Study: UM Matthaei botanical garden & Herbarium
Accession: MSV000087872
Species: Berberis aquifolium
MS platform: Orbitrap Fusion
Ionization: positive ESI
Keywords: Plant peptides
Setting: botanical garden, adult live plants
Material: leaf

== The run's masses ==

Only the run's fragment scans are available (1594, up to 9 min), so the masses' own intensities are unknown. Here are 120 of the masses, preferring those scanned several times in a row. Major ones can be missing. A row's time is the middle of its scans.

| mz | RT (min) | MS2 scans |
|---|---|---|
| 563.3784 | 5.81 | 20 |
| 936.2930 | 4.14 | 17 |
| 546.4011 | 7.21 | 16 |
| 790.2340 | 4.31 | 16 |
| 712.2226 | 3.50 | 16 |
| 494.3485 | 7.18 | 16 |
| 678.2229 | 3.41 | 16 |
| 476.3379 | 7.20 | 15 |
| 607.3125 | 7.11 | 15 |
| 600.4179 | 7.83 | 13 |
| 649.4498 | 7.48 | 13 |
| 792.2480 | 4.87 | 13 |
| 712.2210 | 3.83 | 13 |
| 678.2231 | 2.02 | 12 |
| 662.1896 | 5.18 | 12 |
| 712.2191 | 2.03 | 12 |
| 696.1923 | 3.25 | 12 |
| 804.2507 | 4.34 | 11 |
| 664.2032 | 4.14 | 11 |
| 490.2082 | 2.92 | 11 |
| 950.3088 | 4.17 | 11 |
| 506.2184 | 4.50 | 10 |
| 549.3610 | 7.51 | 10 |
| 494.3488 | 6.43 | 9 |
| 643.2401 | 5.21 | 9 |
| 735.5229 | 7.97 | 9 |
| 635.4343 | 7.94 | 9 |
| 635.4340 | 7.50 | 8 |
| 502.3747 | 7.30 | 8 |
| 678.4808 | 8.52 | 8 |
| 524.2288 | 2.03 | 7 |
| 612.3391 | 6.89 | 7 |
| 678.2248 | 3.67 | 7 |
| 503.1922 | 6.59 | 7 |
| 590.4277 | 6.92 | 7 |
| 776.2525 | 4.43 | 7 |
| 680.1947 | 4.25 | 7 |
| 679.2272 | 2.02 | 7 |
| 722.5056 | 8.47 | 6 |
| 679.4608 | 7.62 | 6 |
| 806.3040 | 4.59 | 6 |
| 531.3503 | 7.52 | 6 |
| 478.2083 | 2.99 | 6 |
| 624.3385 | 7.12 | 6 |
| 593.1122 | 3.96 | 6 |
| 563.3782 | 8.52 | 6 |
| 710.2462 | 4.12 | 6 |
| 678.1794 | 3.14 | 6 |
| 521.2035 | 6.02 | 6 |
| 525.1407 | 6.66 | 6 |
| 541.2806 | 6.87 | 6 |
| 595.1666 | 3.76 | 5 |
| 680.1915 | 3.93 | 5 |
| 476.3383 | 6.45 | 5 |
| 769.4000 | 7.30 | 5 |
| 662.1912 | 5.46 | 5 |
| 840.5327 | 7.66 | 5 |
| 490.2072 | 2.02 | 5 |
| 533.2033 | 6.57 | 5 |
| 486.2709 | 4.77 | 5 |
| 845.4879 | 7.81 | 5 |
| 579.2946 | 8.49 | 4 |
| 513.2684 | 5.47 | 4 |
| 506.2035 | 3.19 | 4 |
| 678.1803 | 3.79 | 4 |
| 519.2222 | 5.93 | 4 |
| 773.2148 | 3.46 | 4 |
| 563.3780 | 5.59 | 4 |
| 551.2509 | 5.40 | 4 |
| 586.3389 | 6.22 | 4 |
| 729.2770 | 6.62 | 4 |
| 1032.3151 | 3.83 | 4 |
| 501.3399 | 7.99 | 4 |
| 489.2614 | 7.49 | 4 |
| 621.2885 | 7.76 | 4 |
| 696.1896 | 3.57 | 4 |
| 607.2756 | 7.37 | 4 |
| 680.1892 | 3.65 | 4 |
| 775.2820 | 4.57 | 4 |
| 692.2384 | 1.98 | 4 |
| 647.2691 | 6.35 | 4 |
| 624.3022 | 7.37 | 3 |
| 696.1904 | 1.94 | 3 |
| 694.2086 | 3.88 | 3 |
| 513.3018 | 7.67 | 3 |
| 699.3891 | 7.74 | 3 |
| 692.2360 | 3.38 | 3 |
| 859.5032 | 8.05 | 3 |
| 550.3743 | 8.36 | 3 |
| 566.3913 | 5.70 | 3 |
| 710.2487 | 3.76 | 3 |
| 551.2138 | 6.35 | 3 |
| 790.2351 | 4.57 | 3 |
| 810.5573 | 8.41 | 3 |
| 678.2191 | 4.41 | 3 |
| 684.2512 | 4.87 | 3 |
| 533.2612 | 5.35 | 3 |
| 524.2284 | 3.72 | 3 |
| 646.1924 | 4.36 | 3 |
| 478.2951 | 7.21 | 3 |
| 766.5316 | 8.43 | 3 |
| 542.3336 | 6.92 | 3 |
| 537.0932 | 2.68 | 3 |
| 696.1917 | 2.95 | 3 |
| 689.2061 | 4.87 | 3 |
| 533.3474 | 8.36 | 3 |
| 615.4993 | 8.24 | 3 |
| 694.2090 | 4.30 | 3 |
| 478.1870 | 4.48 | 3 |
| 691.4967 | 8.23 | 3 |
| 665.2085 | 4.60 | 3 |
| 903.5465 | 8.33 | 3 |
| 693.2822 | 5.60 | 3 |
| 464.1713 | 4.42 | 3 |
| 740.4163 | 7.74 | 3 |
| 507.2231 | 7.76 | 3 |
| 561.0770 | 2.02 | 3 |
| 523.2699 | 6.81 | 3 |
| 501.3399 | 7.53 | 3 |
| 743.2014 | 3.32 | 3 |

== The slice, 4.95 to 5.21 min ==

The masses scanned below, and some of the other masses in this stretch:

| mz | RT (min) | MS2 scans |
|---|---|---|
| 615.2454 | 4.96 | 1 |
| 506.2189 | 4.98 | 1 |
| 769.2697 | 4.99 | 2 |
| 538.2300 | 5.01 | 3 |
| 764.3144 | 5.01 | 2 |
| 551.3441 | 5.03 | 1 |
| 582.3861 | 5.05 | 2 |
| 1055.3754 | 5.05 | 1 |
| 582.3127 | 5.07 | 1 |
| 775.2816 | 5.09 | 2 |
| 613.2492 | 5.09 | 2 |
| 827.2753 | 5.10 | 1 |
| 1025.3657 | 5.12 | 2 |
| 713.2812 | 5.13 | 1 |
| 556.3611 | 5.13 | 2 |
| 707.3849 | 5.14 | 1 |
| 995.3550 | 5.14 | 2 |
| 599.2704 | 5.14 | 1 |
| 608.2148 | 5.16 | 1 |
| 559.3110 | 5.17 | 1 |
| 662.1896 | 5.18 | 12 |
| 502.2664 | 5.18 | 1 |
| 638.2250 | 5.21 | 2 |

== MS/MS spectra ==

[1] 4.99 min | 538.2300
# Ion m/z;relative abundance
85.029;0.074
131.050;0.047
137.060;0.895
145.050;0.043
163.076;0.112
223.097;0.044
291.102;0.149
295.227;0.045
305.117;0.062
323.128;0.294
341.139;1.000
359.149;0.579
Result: Tentatively Matairesinoside, COc1cc(CC2COC(=O)C2Cc2ccc(OC3OC(CO)C(O)C(O)C3O)c(OC)c2)ccc1O or a related isomer (C26H32O11, [M+NH4]+). Class: Lignan glycosides.
Annotated peaks: m/z 85.029 C4H5O2+; m/z 131.050 C9H7O+; m/z 137.060 C8H9O2+; m/z 145.050 C6H9O4+; m/z 163.076 C10H11O2+; m/z 223.097 C12H15O4+; m/z 291.102 C19H15O3+; m/z 295.227 C18H31O3+; m/z 341.139 C20H21O5+; m/z 359.149 C20H23O6+

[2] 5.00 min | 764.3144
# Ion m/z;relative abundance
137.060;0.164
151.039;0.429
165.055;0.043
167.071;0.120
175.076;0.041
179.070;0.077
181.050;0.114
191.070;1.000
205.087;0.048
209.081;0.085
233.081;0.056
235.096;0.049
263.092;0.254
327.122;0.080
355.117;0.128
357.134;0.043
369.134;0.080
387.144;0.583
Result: Tentatively COc1cc(C2OC(c3cc(OC)c(OC(CO)C(O)c4ccc(OC5OC(CO)C(O)C(O)C5O)c(OC)c4)c(OC)c3)C3COCC23)ccc1O or a related isomer (C37H46O16, [M+NH4]+).
Annotated peaks: m/z 137.060 C8H9O2+; m/z 151.039 C8H7O3+; m/z 165.055 C9H9O3+; m/z 167.071 C9H11O3+; m/z 175.076 C11H11O2+; m/z 179.070 C10H11O3+; m/z 181.050 C9H9O4+; m/z 191.070 C11H11O3+; m/z 205.087 C12H13O3+; m/z 209.081 C11H13O4+; m/z 233.081 C13H13O4+; m/z 235.096 C13H15O4+; m/z 263.092 C14H15O5+; m/z 327.122 C19H19O5+; m/z 355.117 C20H19O6+; m/z 357.134 C20H21O6+; m/z 369.134 C21H21O6+; m/z 387.144 C21H23O7+

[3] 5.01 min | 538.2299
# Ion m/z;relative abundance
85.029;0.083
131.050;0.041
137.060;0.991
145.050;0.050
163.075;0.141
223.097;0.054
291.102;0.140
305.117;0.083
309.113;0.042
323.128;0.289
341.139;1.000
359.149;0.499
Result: Tentatively Matairesinoside, COc1cc(CC2COC(=O)C2Cc2ccc(OC3OC(CO)C(O)C(O)C3O)c(OC)c2)ccc1O or a related isomer (C26H32O11, [M+NH4]+).
Annotated peaks: m/z 85.029 C4H5O2+; m/z 131.050 C9H7O+; m/z 137.060 C8H9O2+; m/z 145.050 C6H9O4+; m/z 163.075 C10H11O2+; m/z 223.097 C12H15O4+; m/z 291.102 C19H15O3+; m/z 341.139 C20H21O5+; m/z 359.149 C20H23O6+

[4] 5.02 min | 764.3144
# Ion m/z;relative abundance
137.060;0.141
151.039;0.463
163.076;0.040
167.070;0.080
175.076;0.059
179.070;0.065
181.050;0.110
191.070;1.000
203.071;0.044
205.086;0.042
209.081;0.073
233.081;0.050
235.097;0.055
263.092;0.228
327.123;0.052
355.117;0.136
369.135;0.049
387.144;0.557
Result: Tentatively COc1cc(C2OC(c3cc(OC)c(OC(CO)C(O)c4ccc(OC5OC(CO)C(O)C(O)C5O)c(OC)c4)c(OC)c3)C3COCC23)ccc1O or a related isomer (C37H46O16, [M+NH4]+).
Annotated peaks: m/z 137.060 C8H9O2+; m/z 151.039 C8H7O3+; m/z 163.076 C10H11O2+; m/z 167.070 C9H11O3+; m/z 175.076 C11H11O2+; m/z 179.070 C10H11O3+; m/z 181.050 C9H9O4+; m/z 191.070 C11H11O3+; m/z 203.071 C12H11O3+; m/z 205.086 C12H13O3+; m/z 209.081 C11H13O4+; m/z 233.081 C13H13O4+; m/z 235.097 C13H15O4+; m/z 263.092 C14H15O5+; m/z 327.123 C19H19O5+; m/z 355.117 C20H19O6+; m/z 369.135 C21H21O6+; m/z 387.144 C21H23O7+

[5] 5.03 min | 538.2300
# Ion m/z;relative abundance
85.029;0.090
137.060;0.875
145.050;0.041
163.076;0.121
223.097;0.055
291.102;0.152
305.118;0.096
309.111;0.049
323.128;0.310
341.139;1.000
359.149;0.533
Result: Tentatively Matairesinoside, COc1cc(CC2COC(=O)C2Cc2ccc(OC3OC(CO)C(O)C(O)C3O)c(OC)c2)ccc1O or a related isomer (C26H32O11, [M+NH4]+).
Annotated peaks: m/z 85.029 C4H5O2+; m/z 137.060 C8H9O2+; m/z 145.050 C6H9O4+; m/z 163.076 C10H11O2+; m/z 223.097 C12H15O4+; m/z 291.102 C19H15O3+; m/z 341.139 C20H21O5+; m/z 359.149 C20H23O6+

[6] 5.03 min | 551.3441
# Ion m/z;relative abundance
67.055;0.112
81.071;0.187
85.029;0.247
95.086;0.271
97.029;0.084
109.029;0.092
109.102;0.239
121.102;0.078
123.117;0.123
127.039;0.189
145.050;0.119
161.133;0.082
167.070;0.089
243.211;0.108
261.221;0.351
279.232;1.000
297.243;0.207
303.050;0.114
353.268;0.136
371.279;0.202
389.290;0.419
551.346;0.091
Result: Losses from the precursor: C6H10O5 to 389.290. Fragments with one fitting formula: 161.133 C12H17+, 127.039 C6H7O3+, 123.117 C9H15+, 121.102 C9H13+, 109.102 C8H13+, 109.029 C6H5O2+, 97.029 C5H5O2+, 95.086 C7H11+, 85.029 C4H5O2+, 81.071 C6H9+, 67.055 C5H7+. Tentative formulas, best first: C27H51O11+ 0.47.

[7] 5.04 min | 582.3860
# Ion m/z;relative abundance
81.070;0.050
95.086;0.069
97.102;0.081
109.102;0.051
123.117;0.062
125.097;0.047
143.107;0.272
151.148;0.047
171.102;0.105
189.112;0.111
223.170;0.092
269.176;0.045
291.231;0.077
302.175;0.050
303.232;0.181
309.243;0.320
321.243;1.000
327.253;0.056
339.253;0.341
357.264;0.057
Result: Fragments with one fitting formula: 171.102 C9H15O3+, 123.117 C9H15+, 109.102 C8H13+, 97.102 C7H13+, 95.086 C7H11+.

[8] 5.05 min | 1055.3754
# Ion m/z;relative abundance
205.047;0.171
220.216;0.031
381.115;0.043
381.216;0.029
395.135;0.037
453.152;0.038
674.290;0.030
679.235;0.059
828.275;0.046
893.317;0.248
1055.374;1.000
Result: Ion C50H64NaO23+, likely [M+Na]+ of C50H64O23; structure open. This ion alone may not settle the call.
Annotated peaks: m/z 205.047 C9H10NaO4+; m/z 395.135 C19H23O9+; m/z 453.152 C23H26NaO8+; m/z 674.290 C33H47NaO13+•; m/z 679.235 C34H40NaO13+; m/z 1055.374 C50H64NaO23+ precursor

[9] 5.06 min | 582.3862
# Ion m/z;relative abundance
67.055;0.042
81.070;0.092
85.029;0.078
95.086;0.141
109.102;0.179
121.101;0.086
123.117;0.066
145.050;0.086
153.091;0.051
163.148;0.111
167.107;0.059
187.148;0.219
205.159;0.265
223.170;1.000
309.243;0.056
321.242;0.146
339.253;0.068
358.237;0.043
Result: Tentative formulas, best first: C28H56NO11+ 0.61. The first would be C28H52O11 as [M+NH4]+. Assuming C28H56NO11+: fragment formulas: 309.243 C19H33O3+, 223.170 C14H23O2+, 205.159 C14H21O+, 187.148 C14H19+, 167.107 C10H15O2+, 163.148 C12H19+, 153.091 C9H13O2+, 145.050 C6H9O4+, 123.117 C9H15+, 121.101 C9H13+, 109.102 C8H13+, 95.086 C7H11+, 85.029 C4H5O2+, 81.070 C6H9+, 67.055 C5H7+.

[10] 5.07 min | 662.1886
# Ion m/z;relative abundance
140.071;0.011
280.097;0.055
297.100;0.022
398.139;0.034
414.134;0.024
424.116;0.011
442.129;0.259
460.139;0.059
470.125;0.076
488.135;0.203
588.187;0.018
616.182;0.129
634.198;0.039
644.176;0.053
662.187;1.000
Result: Tentative formulas, best first: C34H32NO13+ 0.74. Assuming C34H32NO13+: fragment formulas: 644.176 C34H30NO12+, 616.182 C33H30NO11+, 588.187 C32H30NO10+, 488.135 C27H22NO8+, 470.125 C27H20NO7+, 460.139 C26H22NO7+, 442.129 C26H20NO6+, 414.134 C25H20NO5+, 398.139 C25H20NO4+, 280.097 C17H14NO3+, 140.071 C7H10NO2+.

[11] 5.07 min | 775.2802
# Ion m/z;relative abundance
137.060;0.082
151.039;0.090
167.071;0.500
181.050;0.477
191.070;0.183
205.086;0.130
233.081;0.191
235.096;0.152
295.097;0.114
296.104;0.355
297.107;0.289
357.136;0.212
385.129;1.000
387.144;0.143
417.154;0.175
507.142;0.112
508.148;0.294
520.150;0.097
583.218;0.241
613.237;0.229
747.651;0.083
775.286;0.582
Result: Composition C38H47O17+; not identified further.
Annotated peaks: m/z 137.060 C8H9O2+; m/z 151.039 C8H7O3+; m/z 167.071 C9H11O3+; m/z 181.050 C9H9O4+; m/z 191.070 C11H11O3+; m/z 205.086 C12H13O3+; m/z 233.081 C13H13O4+; m/z 235.096 C13H15O4+; m/z 295.097 C18H15O4+; m/z 296.104 C18H16O4+•; m/z 357.136 C20H21O6+; m/z 385.129 C21H21O7+; m/z 387.144 C21H23O7+; m/z 417.154 C22H25O8+; m/z 583.218 C31H35O11+; m/z 775.286 C38H47O17+ precursor

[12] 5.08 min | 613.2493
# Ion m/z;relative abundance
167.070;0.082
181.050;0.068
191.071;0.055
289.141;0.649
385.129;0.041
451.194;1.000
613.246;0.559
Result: Ion C27H42NaO14+, likely [M+Na]+ of C27H42O14; structure open.
Annotated peaks: m/z 167.070 C9H11O3+; m/z 181.050 C9H9O4+; m/z 191.071 C11H11O3+; m/z 289.141 C15H22NaO4+; m/z 451.194 C21H32NaO9+; m/z 613.246 C27H42NaO14+ precursor

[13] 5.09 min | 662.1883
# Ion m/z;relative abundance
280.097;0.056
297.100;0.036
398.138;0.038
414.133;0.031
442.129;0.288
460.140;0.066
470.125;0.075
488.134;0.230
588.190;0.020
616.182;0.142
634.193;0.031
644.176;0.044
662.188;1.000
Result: Losses from the precursor: CO to 634.193, CH2O2 to 616.182. Tentative formulas, best first: C34H32NO13+ 0.63. Assuming C34H32NO13+: peaks explained: 644.176 C34H30NO12+, 634.193 C33H32NO12+, 616.182 C33H30NO11+, 588.190 C32H30NO10+, 488.134 C27H22NO8+, 470.125 C27H20NO7+, 460.140 C26H22NO7+, 442.129 C26H20NO6+, 414.133 C25H20NO5+, 398.138 C25H20NO4+, 280.097 C17H14NO3+.

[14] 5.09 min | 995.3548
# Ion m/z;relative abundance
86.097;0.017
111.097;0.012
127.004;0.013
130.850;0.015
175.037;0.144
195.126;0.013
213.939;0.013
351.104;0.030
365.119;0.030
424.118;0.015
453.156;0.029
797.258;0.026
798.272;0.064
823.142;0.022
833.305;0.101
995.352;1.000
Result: Losses from the precursor: C6H10O5 to 833.305. Fragments with one fitting formula: 127.004 C5H3O4+, 86.097 C5H12N+.

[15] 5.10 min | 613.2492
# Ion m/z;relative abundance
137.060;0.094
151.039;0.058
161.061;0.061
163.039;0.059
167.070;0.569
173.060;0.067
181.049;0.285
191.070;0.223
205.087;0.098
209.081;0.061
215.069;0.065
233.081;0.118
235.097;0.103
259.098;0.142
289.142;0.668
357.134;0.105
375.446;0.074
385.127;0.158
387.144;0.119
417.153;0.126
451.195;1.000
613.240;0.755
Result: Losses from the precursor: C12H20O10 to 289.142.

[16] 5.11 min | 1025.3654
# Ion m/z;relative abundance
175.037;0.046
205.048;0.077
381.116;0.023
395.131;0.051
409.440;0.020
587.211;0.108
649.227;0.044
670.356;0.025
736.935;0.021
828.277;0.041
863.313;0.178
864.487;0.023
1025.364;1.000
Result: Ion C49H62NaO22+, likely [M+Na]+ of C49H62O22; structure open. This ion alone may not settle the call.
Annotated peaks: m/z 175.037 C8H8NaO3+; m/z 205.048 C9H10NaO4+; m/z 381.116 C16H22NaO9+; m/z 395.131 C17H24NaO9+; m/z 1025.364 C49H62NaO22+ precursor

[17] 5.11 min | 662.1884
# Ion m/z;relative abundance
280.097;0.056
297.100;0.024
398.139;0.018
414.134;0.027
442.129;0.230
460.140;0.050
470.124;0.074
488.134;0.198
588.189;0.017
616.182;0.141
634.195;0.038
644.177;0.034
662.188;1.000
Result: Losses from the precursor: H2O to 644.177, CO to 634.195, CH2O2 to 616.182. Tentative formulas, best first: C34H32NO13+ 0.81. Assuming C34H32NO13+: peaks explained: 644.177 C34H30NO12+, 634.195 C33H32NO12+, 616.182 C33H30NO11+, 588.189 C32H30NO10+, 488.134 C27H22NO8+, 470.124 C27H20NO7+, 460.140 C26H22NO7+, 442.129 C26H20NO6+, 414.134 C25H20NO5+, 398.139 C25H20NO4+, 280.097 C17H14NO3+.

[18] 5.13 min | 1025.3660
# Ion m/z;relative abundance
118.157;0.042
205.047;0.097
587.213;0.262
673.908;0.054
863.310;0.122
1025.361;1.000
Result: Ion C49H62NaO22+, likely [M+Na]+ of C49H62O22; structure open. This ion alone may not settle the call.
Annotated peaks: m/z 205.047 C9H10NaO4+; m/z 863.310 C43H52NaO17+; m/z 1025.361 C49H62NaO22+ precursor

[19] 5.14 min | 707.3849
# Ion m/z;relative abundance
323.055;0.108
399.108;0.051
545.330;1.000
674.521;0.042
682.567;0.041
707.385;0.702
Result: Losses from the precursor: C6H10O5 to 545.330. Tentative formulas, best first: C38H61O8P2+ 0.09.

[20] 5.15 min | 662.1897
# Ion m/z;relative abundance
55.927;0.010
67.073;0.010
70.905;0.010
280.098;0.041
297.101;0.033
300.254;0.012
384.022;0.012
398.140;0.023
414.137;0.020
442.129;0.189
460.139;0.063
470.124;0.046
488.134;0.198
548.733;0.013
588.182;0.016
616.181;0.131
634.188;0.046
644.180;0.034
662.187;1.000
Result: Losses from the precursor: H2O to 644.180. Tentative formulas, best first: C34H32NO13+ 0.50. Assuming C34H32NO13+: fragment formulas: 644.180 C34H30NO12+, 616.181 C33H30NO11+, 488.134 C27H22NO8+, 470.124 C27H20NO7+, 460.139 C26H22NO7+, 442.129 C26H20NO6+, 398.140 C25H20NO4+, 384.022 C14H10NO12+, 280.098 C17H14NO3+.

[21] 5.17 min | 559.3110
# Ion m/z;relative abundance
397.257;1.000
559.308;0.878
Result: Best ion formula, uncertain: C26H48NaO11+. A better scan would help confirm this.
Annotated peaks: m/z 397.257 C20H38NaO6+; m/z 559.308 C26H48NaO11+ precursor

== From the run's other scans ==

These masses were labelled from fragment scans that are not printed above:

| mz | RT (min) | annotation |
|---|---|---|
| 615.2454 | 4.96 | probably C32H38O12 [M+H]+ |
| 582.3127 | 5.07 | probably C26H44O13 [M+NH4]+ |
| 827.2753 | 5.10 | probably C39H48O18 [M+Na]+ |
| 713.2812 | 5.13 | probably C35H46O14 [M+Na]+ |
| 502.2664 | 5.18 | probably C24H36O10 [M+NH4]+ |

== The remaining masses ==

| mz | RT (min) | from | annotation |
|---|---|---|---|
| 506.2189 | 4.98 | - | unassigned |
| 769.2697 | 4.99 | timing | probably [M+Na]+ of the molecule that gives 764.3144 (C37H46O16) |
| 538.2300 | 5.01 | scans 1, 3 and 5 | tentatively Matairesinoside or an isomer, C26H32O11 [M+NH4]+ |
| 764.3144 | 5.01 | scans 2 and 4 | tentatively COc1cc(C2OC(c3cc(OC)c(OC(CO)C(O)c4ccc(OC5OC(CO)C(O)C(O)C5O)c(OC)c4)c(OC)c3)C3COCC23)ccc1O or an isomer, C37H46O16 [M+NH4]+ |
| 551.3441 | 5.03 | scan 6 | unassigned |
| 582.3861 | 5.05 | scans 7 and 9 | unassigned |
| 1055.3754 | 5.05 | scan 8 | probably C50H64O23 [M+Na]+ |
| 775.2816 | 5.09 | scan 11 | C38H47O17+ |
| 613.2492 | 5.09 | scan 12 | probably C27H42O14 [M+Na]+ |
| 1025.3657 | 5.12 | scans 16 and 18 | probably C49H62O22 [M+Na]+ |
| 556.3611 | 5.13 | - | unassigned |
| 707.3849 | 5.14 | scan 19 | unassigned |
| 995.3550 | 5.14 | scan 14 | unassigned |
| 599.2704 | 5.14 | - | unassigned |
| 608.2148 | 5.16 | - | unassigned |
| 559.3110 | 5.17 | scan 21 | tentatively C26H48NaO11+ |
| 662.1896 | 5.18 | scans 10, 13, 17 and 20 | unassigned |
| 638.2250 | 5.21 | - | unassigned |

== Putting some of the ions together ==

- At 5.01 min, 2 masses probably come from one molecule, tentatively COc1cc(C2OC(c3cc(OC)c(OC(CO)C(O)c4ccc(OC5OC(CO)C(O)C(O)C5O)c(OC)c4)c(OC)c3)C3COCC23)ccc1O or an isomer (C37H46O16): 764.3144 [M+NH4]+ and 769.2697 [M+Na]+.